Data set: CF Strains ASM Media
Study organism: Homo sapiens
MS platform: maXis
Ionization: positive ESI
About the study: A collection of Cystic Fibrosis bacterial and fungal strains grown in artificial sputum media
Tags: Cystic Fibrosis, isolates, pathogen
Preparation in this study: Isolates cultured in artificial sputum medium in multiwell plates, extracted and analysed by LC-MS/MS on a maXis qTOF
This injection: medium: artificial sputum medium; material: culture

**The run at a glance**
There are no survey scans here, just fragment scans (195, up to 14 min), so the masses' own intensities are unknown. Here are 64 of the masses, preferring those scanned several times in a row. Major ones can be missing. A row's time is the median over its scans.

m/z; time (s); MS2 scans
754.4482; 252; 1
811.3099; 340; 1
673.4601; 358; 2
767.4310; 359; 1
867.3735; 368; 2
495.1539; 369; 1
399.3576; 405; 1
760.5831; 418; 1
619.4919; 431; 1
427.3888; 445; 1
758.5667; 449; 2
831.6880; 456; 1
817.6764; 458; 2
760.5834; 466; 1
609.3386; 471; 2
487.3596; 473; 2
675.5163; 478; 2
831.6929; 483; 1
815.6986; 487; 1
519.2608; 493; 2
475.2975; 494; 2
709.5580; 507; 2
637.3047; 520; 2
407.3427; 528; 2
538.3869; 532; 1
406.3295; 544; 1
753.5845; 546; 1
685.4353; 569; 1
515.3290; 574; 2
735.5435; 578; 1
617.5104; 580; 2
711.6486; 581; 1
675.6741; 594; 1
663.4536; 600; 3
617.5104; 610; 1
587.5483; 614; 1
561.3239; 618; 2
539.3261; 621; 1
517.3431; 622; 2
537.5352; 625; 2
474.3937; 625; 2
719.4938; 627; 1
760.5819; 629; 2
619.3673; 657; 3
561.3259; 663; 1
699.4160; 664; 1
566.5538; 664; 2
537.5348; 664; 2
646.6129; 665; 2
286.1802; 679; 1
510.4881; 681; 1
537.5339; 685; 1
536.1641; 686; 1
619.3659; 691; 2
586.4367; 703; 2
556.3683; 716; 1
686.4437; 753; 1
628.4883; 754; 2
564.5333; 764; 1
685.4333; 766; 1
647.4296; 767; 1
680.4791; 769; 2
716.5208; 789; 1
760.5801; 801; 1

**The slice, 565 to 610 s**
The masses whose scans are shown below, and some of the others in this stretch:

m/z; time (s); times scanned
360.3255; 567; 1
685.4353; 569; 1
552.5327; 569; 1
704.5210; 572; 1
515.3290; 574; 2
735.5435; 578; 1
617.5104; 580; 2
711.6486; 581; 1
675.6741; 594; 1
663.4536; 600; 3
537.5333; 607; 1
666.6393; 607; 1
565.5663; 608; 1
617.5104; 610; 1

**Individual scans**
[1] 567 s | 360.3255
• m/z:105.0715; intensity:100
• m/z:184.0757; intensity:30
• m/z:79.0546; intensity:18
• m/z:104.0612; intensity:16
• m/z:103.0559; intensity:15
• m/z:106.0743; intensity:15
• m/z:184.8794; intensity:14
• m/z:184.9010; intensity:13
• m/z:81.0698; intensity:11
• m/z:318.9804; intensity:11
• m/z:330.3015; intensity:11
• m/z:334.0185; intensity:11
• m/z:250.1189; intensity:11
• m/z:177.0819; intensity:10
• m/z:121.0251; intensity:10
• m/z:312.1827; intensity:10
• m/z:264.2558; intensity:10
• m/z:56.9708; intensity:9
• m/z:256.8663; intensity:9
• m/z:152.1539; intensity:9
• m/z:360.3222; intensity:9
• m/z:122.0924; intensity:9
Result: Fragments with one fitting formula: 81.0698 C6H9+, 79.0546 C6H7+.

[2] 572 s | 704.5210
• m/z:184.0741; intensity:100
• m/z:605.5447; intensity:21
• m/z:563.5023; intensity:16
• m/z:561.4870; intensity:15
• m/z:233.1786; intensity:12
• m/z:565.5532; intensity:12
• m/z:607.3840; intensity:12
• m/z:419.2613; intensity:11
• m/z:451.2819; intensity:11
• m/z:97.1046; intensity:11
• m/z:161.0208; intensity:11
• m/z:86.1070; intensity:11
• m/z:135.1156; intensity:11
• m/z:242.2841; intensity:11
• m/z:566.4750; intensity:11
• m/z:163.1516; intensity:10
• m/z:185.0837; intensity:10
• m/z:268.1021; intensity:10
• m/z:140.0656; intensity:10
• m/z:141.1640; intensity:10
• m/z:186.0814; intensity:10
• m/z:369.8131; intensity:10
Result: Ion formula probably C38H75NO8P+. (p = 0.57).
Peaks:
- m/z 566.4750 C34H64NO5+ (C4H11O3P lost)
- m/z 565.5532 C37H73O3+ (CH2NO5P lost)
- m/z 563.5023 C36H67O4+ (C2H8NO4P lost)
- m/z 561.4870 C36H65O4+
- m/z 451.2819 C22H44O7P+
- m/z 242.2841 C16H36N+
- m/z 184.0741 C5H15NO4P+
- m/z 161.0208 C2H10O6P+
- m/z 141.1640 C10H21+
- m/z 135.1156 C10H15+

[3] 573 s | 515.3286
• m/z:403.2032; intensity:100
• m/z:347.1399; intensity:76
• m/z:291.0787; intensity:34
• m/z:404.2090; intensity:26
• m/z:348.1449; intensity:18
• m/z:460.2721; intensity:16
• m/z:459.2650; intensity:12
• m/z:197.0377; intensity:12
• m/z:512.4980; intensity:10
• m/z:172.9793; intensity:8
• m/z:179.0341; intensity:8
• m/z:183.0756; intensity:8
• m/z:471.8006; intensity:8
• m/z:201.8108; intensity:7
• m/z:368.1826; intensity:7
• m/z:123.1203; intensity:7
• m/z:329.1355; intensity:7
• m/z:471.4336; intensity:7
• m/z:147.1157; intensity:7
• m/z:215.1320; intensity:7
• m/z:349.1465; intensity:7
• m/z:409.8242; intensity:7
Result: C31H48O4P+; most likely C31H47O4P as [M+H]+. No structure assigned. (p = 0.84).
Candidates for C31H47O4P [M+H]+, with the chance of each:
- CC(=O)CP(=O)(Oc1ccc(C(C)(C)C)cc1C(C)(C)C)Oc1ccc(C(C)(C)C)cc1C(C)(C)C (in silico): 6%
- CC(C)(C)c1cc2c(c(C(C)(C)C)c1)OP(=O)(O)Oc1c(cc(C(C)(C)C)cc1C(C)(C)C)CCC2: 6%
- not listed: 88%
Peaks:
- m/z 459.2650 C27H40O4P+ (C4H8 lost)
- m/z 403.2032 C23H32O4P+ (C8H16 lost)
- m/z 347.1399 C19H24O4P+ (C12H24 lost)
- m/z 291.0787 C15H16O4P+
- m/z 147.1157 C11H15+

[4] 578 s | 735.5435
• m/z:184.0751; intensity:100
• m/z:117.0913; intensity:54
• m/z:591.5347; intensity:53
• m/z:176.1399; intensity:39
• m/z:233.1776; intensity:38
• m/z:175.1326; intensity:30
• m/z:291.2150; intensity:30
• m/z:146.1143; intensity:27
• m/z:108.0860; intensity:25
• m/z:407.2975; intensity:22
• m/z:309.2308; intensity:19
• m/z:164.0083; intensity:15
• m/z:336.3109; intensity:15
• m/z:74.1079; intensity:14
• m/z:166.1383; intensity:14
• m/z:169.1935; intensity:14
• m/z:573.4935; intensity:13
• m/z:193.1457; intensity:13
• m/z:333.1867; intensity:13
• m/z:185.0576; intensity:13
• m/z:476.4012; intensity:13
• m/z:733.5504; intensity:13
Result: Tentatively the lipid SM 37:5;O3 (C42H77N2O7P, [M+H-H2O]+). (p = 0.57).
Peaks:
- m/z 333.1867 C23H25O2+
- m/z 185.0576 C5H14O5P+
- m/z 184.0751 C12H10NO+
- m/z 175.1326 C9H19O3+
- m/z 117.0913 C6H13O2+

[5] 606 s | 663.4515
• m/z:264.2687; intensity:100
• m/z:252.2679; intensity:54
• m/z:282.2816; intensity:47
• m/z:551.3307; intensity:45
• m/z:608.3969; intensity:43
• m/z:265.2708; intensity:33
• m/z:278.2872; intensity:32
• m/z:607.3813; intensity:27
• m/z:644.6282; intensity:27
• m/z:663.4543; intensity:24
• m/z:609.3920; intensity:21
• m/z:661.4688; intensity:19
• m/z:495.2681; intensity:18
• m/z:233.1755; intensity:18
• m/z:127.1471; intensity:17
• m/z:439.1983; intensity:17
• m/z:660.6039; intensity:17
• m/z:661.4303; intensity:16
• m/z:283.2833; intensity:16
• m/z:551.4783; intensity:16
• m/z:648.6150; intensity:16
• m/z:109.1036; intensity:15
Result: The ion is C42H64O4P+. A better scan would help confirm this. Some main peaks are unassigned, so the spectrum may be mixed.

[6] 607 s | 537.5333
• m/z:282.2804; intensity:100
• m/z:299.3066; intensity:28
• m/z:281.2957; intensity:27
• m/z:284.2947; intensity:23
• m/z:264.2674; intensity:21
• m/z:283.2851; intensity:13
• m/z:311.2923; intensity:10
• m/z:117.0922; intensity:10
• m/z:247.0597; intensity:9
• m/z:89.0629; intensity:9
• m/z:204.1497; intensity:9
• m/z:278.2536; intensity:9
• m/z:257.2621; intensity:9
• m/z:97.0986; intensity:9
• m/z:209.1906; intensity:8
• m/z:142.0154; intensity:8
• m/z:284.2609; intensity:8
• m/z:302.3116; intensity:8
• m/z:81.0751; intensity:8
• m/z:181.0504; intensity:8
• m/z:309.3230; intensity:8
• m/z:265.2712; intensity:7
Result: Ion formula probably C34H69N2O2+. A better scan would help confirm this. (p = 0.78).
Candidates for C34H68N2O2 [M+H]+, with the chance of each:
- N-[2-(hexadecanoylamino)ethyl]hexadecanamide, CCCCCCCCCCCCCCCC(=O)NCCNC(=O)CCCCCCCCCCCCCCC: 27%
- 2-hexyl-N-[2-(2-hexyldecanoylamino)ethyl]decanamide, CCCCCCCCC(CCCCCC)C(=O)NCCNC(=O)C(CCCCCC)CCCCCCCC: 4%
- not listed: 69%
Peaks:
- m/z 311.2923 C20H39O2+
- m/z 299.3066 C18H39N2O+
- m/z 284.2947 C18H38NO+
- m/z 284.2609 C17H34NO2+
- m/z 282.2804 C18H36NO+
- m/z 281.2957 C18H37N2+
- m/z 264.2674 C18H34N+
- m/z 209.1906 C14H25O+
- m/z 117.0922 C6H13O2+

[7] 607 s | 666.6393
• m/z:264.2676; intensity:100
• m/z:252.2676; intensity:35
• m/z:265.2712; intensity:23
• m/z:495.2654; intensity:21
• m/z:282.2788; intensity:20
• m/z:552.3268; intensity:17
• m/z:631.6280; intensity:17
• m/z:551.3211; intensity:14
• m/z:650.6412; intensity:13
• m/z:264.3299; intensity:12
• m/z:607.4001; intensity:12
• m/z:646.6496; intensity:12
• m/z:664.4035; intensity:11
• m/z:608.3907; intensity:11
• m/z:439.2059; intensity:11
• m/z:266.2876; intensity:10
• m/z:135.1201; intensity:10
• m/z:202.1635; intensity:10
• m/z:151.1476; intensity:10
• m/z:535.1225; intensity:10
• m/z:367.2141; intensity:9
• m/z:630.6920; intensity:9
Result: Probably Cer 42:1;O3, C42H83NO4, as [M+H]+. (p = 0.74).
Peaks:
- m/z 282.2788 C18H36NO+
- m/z 264.2676 C18H34N+
- m/z 252.2676 C17H34N+
- m/z 151.1476 C11H19+

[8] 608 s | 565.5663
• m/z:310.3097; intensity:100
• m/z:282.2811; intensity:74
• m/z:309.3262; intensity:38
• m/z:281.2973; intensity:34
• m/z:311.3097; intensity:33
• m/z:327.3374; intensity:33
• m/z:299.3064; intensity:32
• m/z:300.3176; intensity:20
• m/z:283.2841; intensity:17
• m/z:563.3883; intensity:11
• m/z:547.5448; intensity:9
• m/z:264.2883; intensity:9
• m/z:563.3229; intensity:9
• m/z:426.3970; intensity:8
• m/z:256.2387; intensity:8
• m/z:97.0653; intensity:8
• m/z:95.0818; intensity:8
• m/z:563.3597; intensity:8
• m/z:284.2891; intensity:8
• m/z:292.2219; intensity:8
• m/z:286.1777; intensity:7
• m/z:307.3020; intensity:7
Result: Tentatively N-[2-(hexadecanoylamino)ethyl]octadecanamide, CCCCCCCCCCCCCCCCCC(=O)NCCNC(=O)CCCCCCCCCCCCCCC or a related isomer (C36H72N2O2, [M+H]+). (p = 0.69).
Peaks:
- m/z 327.3374 C20H43N2O+
- m/z 310.3097 C20H40NO+
- m/z 309.3262 C20H41N2+
- m/z 307.3020 C21H39O+
- m/z 299.3064 C18H39N2O+
- m/z 282.2811 C18H36NO+
- m/z 281.2973 C18H37N2+
- m/z 97.0653 C6H9O+

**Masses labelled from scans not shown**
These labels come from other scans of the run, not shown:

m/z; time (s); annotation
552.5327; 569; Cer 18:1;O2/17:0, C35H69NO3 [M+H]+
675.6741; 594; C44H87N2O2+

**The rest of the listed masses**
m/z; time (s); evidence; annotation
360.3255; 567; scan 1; no label
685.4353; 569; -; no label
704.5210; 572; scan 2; tentatively C38H75NO8P+
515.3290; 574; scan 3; probably C31H47O4P [M+H]+
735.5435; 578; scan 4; tentatively SM 37:5;O3, C42H77N2O7P [M+H-H2O]+
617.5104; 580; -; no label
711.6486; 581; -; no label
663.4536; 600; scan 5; probably C42H64O4P+ (the spectrum may be mixed)
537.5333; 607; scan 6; tentatively C34H69N2O2+
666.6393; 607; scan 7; likely Cer 42:1;O3, C42H83NO4 [M+H]+
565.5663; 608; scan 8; tentatively N-[2-(hexadecanoylamino)ethyl]octadecanamide or an isomer, C36H72N2O2 [M+H]+, usually a lab contaminant
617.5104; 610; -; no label